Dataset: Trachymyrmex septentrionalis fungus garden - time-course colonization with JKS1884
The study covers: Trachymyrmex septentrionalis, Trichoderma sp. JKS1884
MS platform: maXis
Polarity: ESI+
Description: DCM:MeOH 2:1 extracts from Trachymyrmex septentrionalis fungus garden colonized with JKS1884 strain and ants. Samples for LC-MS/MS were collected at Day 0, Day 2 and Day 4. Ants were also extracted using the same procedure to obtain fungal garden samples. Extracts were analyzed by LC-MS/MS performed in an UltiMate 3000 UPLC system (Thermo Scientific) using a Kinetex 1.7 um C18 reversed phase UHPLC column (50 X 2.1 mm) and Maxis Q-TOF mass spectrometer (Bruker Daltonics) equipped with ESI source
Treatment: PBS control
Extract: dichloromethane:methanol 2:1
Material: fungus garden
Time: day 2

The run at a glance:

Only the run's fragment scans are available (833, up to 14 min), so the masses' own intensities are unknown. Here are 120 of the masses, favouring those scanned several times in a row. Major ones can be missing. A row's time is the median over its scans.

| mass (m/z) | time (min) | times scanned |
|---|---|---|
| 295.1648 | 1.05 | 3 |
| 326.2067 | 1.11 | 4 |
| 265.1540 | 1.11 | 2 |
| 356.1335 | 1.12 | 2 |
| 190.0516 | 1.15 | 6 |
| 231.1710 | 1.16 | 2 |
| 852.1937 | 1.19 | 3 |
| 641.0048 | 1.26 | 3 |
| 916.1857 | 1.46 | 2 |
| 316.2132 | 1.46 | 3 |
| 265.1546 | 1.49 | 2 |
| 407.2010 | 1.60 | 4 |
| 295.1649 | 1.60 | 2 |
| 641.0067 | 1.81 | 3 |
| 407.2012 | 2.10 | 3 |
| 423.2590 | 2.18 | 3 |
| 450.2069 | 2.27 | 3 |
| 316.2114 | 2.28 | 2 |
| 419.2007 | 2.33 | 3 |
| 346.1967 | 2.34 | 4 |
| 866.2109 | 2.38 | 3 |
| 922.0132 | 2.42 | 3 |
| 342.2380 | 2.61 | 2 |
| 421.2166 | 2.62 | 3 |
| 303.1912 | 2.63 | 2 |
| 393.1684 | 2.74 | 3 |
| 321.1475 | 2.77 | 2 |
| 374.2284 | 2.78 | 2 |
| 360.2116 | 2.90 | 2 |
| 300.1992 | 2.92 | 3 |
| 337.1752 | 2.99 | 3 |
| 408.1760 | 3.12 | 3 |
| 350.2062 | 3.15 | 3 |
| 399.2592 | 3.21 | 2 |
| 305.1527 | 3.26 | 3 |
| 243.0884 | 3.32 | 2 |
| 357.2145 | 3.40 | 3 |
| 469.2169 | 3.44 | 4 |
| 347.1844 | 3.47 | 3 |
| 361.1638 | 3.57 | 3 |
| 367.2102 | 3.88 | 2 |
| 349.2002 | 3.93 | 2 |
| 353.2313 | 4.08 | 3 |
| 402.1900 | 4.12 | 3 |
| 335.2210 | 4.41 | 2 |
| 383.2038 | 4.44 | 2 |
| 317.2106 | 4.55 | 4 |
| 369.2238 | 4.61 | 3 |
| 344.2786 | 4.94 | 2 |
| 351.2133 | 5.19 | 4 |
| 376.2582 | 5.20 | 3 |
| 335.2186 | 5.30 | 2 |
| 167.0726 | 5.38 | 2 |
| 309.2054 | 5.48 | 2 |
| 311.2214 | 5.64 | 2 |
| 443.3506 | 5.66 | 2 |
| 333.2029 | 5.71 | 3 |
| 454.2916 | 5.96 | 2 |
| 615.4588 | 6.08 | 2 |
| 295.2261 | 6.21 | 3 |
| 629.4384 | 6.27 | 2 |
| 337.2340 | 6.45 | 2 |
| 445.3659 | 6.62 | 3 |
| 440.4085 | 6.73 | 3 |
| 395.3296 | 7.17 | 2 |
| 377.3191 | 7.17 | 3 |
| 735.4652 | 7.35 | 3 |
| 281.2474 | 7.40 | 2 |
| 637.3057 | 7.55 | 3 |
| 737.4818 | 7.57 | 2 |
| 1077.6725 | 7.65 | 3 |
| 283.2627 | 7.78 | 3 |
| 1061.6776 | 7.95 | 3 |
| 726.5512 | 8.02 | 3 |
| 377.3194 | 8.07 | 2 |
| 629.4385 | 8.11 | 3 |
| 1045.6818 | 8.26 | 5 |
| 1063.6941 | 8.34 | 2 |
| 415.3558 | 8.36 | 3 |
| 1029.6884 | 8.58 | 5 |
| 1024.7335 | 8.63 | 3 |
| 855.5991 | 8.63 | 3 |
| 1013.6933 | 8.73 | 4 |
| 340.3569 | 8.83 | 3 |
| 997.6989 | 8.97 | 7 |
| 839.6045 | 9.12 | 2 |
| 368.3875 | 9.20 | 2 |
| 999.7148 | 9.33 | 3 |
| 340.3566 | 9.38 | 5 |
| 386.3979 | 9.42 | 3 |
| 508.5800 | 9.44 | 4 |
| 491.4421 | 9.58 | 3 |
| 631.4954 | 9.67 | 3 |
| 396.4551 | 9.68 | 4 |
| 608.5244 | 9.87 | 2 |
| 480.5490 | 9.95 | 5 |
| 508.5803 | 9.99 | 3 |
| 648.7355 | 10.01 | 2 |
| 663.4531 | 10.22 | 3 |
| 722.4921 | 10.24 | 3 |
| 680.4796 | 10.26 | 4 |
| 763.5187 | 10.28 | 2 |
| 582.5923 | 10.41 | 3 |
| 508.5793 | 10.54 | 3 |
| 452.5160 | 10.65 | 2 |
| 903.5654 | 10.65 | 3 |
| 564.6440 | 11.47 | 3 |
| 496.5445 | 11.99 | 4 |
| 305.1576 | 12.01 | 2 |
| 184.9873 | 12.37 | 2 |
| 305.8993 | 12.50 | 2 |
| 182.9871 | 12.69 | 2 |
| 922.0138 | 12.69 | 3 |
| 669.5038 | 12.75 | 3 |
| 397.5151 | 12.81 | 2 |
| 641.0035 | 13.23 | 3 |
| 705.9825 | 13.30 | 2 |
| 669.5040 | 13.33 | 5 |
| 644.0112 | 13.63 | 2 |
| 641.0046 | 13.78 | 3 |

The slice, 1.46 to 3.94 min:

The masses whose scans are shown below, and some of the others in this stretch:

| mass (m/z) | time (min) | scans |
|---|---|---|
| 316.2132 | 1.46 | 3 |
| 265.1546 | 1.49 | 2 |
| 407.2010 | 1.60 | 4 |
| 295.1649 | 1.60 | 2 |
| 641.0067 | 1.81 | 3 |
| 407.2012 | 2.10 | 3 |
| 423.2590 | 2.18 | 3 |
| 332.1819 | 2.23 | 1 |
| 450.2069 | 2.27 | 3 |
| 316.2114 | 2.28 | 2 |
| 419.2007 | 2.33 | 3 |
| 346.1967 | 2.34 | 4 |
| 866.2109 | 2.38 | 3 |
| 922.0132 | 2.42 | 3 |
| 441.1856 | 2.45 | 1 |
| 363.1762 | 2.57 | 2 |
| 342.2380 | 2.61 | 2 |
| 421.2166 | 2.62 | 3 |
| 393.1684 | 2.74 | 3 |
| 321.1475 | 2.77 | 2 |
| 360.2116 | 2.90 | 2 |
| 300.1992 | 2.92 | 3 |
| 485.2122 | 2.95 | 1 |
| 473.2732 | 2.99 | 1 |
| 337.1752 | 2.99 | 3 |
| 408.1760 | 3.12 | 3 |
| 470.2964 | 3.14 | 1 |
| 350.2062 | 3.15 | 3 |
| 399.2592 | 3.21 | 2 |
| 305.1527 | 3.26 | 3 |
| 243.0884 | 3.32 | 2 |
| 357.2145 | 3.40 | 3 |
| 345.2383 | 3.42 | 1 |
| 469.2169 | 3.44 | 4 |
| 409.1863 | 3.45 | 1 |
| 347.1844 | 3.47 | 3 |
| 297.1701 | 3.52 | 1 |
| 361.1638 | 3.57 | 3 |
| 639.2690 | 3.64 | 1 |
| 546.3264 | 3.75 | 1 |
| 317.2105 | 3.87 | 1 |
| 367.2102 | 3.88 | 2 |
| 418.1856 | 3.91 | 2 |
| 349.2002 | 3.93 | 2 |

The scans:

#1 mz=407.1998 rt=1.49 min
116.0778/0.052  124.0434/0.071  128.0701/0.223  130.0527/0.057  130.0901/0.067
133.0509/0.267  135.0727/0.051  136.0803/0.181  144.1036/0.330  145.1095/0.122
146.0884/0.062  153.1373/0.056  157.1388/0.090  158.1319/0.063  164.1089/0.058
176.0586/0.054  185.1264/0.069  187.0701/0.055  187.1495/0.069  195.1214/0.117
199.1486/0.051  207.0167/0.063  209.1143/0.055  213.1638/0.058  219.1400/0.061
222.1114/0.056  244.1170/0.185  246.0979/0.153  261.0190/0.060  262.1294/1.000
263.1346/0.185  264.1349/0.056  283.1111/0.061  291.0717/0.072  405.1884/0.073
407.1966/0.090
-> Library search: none. Formula: undetermined. Low-mass fragments fit 164.1089 C10H14NO+, 144.1036 C7H14NO2+.

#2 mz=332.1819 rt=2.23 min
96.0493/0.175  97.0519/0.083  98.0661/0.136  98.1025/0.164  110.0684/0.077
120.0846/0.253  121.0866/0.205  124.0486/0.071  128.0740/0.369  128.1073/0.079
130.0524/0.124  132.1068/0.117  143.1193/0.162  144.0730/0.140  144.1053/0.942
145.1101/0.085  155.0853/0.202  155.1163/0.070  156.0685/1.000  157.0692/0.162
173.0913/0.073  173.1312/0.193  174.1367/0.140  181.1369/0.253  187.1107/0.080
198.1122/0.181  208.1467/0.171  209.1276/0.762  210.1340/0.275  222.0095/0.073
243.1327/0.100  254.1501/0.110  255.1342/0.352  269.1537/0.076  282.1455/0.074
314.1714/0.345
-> Ion C14H26N3O6+, likely [M+H]+ of C14H25N3O6; structure open. (p = 0.93).
Annotated peaks:
- 121.0866 C5H13O3+
- 128.1073 C7H14NO+
- 130.0524 C8H6N2+•
- 143.1193 C7H15N2O+ (loss of C7H11NO5)
- 155.0853 C12H11+
- 156.0685 C10H8N2+•
- 198.1122 C10H16NO3+ (loss of C4H10N2O3)
- 210.1340 C8H20NO5+ (loss of C6H6N2O)
- 254.1501 C12H20N3O3+ (loss of C2H6O3)
- 255.1342 C12H19N2O4+ (loss of C2H7NO2)
- 282.1455 C13H20N3O4+
- 314.1714 C14H24N3O5+ (loss of H2O)

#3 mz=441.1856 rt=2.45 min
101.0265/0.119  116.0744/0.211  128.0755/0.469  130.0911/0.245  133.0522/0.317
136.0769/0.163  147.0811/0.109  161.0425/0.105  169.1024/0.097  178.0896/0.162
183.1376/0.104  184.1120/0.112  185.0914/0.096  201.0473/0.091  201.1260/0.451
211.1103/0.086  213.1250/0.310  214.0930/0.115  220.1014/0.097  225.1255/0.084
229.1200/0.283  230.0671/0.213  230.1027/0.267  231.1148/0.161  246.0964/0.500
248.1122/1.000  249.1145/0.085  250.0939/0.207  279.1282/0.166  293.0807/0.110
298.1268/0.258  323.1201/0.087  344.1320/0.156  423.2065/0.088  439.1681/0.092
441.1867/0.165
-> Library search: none. Formula: undetermined. Low-mass fragments fit 169.1024 C13H13+, 136.0769 C8H10NO+. Possible markers: 136.0769 (tyrosine immonium).

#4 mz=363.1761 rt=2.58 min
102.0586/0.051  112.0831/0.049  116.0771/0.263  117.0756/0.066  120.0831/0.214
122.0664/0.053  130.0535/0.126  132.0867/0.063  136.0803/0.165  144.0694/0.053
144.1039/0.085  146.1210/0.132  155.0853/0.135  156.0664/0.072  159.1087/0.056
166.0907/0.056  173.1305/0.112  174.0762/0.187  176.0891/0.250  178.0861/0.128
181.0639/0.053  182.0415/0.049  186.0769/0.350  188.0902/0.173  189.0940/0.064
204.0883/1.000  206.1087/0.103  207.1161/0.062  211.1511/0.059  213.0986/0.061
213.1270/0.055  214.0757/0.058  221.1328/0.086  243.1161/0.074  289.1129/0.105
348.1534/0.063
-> [M+H]+ of C16H22N6O4; a weak lead is Thyrotropin releasing hormone, NC(=O)C1CCCN1C(=O)C(Cc1cnc[nH]1)NC(=O)C1CCC(=O)N1 or something close to it. The call may need more than this one scan. (p = 0.52).
Annotated peaks:
- 130.0535 C8H6N2+•
- 155.0853 C12H11+
- 156.0664 C7H10NO3+
- 173.1305 C8H17N2O2+ (loss of C8H6N4O2)
- 174.0762 C7H12NO4+ (loss of C9H11N5)
- 186.0769 C8H12NO4+ (loss of C8H11N5)
- 204.0883 C9H10N5O+ (loss of C7H13NO3)
- 213.0986 C8H13N4O3+ (loss of C8H10N2O)
Chance of each structure for C16H22N6O4 [M+H]+:
- Thyrotropin releasing hormone, NC(=O)C1CCCN1C(=O)C(Cc1cnc[nH]1)NC(=O)C1CCC(=O)N1 0.41
- other 0.59

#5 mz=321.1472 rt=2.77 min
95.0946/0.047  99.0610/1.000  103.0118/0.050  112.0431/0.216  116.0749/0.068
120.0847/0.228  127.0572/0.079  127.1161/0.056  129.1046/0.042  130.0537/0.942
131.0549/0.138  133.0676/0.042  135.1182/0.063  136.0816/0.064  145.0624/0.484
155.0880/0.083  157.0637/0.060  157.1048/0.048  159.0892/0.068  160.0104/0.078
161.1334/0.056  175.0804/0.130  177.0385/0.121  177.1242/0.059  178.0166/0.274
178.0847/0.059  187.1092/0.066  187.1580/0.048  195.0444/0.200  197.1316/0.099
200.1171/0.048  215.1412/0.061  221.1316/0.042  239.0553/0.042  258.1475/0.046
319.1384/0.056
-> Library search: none. Formula: undetermined. Low-mass fragments fit 161.1334 C12H17+, 135.1182 C10H15+.

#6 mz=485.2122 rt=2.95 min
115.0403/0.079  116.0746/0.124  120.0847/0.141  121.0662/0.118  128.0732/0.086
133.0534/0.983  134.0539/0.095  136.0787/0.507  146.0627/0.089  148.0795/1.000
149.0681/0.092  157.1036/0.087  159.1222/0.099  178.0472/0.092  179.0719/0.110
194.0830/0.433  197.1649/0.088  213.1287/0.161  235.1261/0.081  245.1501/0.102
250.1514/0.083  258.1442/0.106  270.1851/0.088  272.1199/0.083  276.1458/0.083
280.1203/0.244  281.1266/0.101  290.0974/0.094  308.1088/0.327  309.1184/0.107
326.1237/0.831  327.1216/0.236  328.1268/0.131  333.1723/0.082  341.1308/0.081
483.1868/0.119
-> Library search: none. Formula: undetermined. Low-mass fragments fit 121.0662 C8H9O+, 115.0403 C5H7O3+.

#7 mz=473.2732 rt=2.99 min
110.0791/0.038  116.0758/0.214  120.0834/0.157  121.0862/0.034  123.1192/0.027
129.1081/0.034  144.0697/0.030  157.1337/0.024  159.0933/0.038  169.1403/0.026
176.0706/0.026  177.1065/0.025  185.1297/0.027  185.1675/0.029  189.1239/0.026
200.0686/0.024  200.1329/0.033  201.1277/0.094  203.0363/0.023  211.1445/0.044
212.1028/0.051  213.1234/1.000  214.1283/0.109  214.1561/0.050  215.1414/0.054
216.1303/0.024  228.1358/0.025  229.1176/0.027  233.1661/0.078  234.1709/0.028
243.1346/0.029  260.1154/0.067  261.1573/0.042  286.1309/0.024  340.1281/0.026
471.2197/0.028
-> Ion C25H37N4O5+, likely [M+H]+ of C25H36N4O5; structure open. (p = 0.92). Likely class: Polypeptides.
Annotated peaks:
- 201.1277 C14H17O+
- 211.1445 C11H19N2O2+
- 212.1028 C9H14N3O3+
- 213.1234 C10H17N2O3+
- 214.1561 C10H20N3O2+
- 215.1414 C10H19N2O3+
- 233.1661 C14H21N2O+
- 261.1573 C10H21N4O4+
Chance of each structure for C25H36N4O5 [M+H]+:
- Ile-Phe-Pro-Pro, CCC(C)C(N)C(=O)NC(Cc1ccccc1)C(=O)N1CCCC1C(=O)N1CCCC1C(=O)O 0.11
- CCC(C)C(NC(=O)C(N)Cc1ccccc1)C(=O)N1CCCC1C(=O)N1CCCC1C(=O)O (in silico) 0.11
- CC(C)CC(NC(=O)C(N)Cc1ccccc1)C(=O)N1CCCC1C(=O)N1CCCC1C(=O)O (in silico) 0.09
- other 0.69

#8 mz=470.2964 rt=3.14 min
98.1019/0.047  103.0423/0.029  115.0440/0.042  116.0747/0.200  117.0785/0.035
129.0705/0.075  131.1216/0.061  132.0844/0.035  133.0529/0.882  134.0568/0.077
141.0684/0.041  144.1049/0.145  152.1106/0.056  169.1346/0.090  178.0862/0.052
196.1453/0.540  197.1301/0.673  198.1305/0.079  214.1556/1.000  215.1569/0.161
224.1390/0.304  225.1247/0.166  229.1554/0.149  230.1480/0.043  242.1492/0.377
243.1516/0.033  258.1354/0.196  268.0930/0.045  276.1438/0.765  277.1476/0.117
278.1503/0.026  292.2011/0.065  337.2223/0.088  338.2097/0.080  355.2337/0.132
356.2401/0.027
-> Ion C22H40N5O6+, likely [M+H]+ of C22H39N5O6; structure open. (p = 0.99).
Annotated peaks:
- 129.0705 C10H9+
- 133.0529 C8H7NO+•
- 169.1346 C9H17N2O+
- 196.1453 C10H18N3O+
- 197.1301 C10H17N2O2+
- 214.1556 C10H20N3O2+
- 224.1390 C11H18N3O2+
- 225.1247 C11H17N2O3+
- 229.1554 C11H21N2O3+
- 268.0930 C11H14N3O5+
- 338.2097 C17H28N3O4+ (loss of C5H12N2O2)
- 355.2337 C17H31N4O4+ (loss of C5H9NO2)
Chance of each structure for C22H39N5O6 [M+H]+:
- Gln-Leu-Leu-Pro, CC(C)CC(NC(=O)C(N)CCC(N)=O)C(=O)NC(CC(C)C)C(=O)N1CCCC1C(=O)O 0.09
- CCC(C)C(NC(=O)C(N)CCC(N)=O)C(=O)NC(CC(C)C)C(=O)N1CCCC1C(=O)O (in silico) 0.03
- other 0.88

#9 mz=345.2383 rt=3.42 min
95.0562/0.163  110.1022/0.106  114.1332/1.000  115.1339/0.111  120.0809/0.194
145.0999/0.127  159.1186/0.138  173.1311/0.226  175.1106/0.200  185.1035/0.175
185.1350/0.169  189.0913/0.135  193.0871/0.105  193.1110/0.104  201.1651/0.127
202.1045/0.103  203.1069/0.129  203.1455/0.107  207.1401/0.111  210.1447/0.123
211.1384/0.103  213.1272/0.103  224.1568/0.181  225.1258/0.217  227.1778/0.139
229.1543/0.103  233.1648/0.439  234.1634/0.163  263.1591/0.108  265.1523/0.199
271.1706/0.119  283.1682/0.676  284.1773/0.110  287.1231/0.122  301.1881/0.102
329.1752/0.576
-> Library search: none. Formula: undetermined. Low-mass fragments fit 159.1186 C12H15+, 120.0809 C8H10N+. Possible markers: 120.0809 (phenylalanine immonium).

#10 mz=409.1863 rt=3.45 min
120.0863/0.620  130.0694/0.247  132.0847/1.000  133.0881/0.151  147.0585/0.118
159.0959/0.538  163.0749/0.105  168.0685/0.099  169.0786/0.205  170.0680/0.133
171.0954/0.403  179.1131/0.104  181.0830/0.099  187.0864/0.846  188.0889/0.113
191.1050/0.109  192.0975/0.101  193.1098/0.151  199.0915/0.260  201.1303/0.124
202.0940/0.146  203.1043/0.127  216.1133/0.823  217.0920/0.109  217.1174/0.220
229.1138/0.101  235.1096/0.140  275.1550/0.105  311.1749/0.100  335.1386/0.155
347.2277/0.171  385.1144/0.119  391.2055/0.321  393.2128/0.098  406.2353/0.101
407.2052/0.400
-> Tentative composition C22H25N4O4+.

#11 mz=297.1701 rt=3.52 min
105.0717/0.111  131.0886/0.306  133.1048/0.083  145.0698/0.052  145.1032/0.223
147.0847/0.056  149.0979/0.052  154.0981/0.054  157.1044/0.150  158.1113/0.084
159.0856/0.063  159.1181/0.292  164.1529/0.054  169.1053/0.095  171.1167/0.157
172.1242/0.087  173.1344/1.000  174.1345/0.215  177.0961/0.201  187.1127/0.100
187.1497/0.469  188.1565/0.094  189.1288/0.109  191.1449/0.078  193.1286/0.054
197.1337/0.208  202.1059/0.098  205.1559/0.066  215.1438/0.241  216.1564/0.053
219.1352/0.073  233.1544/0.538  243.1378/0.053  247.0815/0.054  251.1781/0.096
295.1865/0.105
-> Ion C16H25O5+, likely [M+H]+ of C16H24O5; structure open. (p = 0.94).
Annotated peaks:
- 149.0979 C10H13O+ (loss of C6H12O4)
- 159.1181 C12H15+ (loss of C4H10O5)
- 171.1167 C13H15+
- 173.1344 C13H17+ (loss of C3H8O5)
- 187.1127 C13H15O+
- 187.1497 C14H19+ (loss of C2H6O5)
- 189.1288 C13H17O+ (loss of C3H8O4)
- 191.1449 C13H19O+ (loss of C3H6O4)
- 197.1337 C15H17+
- 215.1438 C15H19O+
- 233.1544 C15H21O2+ (loss of CH2O2 + H2O)
- 243.1378 C16H19O2+ (loss of 3 H2O)
Chance of each structure for C16H24O5 [M+H]+:
- Asperolide C, CC1(C(=O)O)CCCC2(C)C3CC(=O)OC3(CO)CCC12 0.07
- C=C1C(O)CC2C(C)(C(=O)O)CCCC2(C)C1CC(=O)O 0.04
- other 0.89

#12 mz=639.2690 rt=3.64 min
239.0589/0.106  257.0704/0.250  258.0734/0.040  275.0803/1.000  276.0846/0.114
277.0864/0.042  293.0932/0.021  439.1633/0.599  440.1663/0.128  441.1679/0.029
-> Level 4: C35H37F3N2O6 | [M+H]+.
Annotated peaks:
- 275.0803 C15H10F3N2+
- 439.1633 C25H22F3N2O2+

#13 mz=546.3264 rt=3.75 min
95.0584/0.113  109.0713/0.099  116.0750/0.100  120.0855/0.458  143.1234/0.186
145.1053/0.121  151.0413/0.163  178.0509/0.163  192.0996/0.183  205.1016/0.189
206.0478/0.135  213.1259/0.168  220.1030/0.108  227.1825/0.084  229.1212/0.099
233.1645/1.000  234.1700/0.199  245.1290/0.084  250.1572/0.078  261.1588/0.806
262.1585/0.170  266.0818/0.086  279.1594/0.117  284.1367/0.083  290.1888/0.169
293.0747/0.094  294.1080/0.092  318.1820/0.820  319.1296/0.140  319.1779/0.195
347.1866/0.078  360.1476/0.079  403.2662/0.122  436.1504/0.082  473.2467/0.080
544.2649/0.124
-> Ion C28H44N5O6+, likely [M+H]+ of C28H43N5O6; structure open. (p = 0.94). Likely class: Polypeptides.
Annotated peaks:
- 178.0509 C9H8NO3+
- 192.0996 C6H14N3O4+
- 205.1016 C16H13+
- 213.1259 C10H17N2O3+
- 245.1290 C14H17N2O2+
- 250.1572 C13H20N3O2+
- 262.1585 C16H22O3+•
- 266.0818 C16H12NO3+
- 284.1367 C11H18N5O4+
- 290.1888 C16H24N3O2+
- 294.1080 C13H16N3O5+
- 318.1820 C17H24N3O3+
- 319.1296 C16H19N2O5+
- 319.1779 C16H23N4O3+
- 347.1866 C20H27O5+ (loss of C8H17N5O)
- 360.1476 C19H22NO6+ (loss of C9H22N4)
- 403.2662 C26H33N3O+•

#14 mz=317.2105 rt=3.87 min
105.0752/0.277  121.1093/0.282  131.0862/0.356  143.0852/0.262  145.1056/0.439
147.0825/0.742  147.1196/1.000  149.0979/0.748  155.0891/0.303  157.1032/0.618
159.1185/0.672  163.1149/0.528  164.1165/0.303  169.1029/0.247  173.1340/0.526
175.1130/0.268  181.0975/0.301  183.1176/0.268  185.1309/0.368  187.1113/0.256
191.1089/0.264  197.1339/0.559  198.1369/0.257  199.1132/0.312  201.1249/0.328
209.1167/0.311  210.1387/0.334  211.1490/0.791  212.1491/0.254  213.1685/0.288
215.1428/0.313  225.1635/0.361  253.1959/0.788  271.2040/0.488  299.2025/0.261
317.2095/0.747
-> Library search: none. Formula: undetermined. Mass differences fit H2O to 299.2025, CH2O2 + H2O to 253.1959. Low-mass fragments fit 173.1340 C13H17+, 149.0979 C10H13O+, 131.0862 C10H11+.

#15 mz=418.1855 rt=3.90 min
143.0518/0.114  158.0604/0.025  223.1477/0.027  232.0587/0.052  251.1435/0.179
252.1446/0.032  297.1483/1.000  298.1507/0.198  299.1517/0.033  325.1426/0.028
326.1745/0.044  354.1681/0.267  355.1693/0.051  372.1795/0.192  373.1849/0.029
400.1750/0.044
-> Composition C22H28NO7+; not identified further. (p = 0.97).
Annotated peaks:
- 251.1435 C18H19O+ (loss of C4H9NO6)
- 297.1483 C19H21O3+ (loss of C3H7NO4)
- 354.1681 C18H26O7+•
- 400.1750 C22H26NO6+ (loss of H2O)

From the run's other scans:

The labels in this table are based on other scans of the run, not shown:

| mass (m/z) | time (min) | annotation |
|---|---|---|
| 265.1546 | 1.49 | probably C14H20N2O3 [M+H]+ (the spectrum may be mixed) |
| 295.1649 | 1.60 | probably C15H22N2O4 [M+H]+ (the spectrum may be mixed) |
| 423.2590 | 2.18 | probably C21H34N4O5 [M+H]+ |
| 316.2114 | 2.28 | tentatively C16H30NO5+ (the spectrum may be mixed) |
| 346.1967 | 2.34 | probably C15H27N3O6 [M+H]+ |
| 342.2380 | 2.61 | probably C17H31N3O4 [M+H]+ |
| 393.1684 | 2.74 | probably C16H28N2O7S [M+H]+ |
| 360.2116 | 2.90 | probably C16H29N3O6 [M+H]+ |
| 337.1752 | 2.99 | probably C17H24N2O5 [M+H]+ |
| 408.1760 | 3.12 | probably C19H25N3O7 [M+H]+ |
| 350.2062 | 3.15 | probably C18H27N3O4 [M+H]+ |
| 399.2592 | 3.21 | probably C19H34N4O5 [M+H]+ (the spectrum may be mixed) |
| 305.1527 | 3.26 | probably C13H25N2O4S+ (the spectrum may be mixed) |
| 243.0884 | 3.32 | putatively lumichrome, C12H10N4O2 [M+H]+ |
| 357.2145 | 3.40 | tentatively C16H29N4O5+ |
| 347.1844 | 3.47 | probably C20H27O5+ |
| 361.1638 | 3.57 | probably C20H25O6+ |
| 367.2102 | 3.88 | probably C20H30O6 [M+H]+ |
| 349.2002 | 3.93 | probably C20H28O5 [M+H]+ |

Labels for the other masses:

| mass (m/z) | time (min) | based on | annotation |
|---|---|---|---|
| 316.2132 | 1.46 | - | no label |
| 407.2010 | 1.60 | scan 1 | no label |
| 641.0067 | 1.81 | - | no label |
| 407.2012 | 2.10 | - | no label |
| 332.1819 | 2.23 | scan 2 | probably C14H25N3O6 [M+H]+ |
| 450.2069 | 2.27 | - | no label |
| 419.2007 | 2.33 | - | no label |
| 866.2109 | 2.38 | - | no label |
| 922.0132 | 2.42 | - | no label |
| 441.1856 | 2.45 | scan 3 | no label |
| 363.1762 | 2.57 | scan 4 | tentatively Thyrotropin releasing hormone or an isomer, C16H22N6O4 [M+H]+ |
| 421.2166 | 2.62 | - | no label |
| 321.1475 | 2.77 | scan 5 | no label |
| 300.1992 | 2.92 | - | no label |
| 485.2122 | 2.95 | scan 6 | no label |
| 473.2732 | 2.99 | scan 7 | probably C25H36N4O5 [M+H]+ |
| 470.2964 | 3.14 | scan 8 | probably C22H39N5O6 [M+H]+ |
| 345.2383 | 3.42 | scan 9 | no label |
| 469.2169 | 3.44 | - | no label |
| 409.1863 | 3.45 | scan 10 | tentatively C22H25N4O4+ |
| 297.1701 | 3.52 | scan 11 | probably C16H24O5 [M+H]+ |
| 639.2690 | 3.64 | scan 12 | probably C35H37F3N2O6 [M+H]+ |
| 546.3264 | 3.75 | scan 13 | probably C28H43N5O6 [M+H]+ |
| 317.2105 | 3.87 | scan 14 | no label |
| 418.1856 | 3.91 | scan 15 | C22H28NO7+ |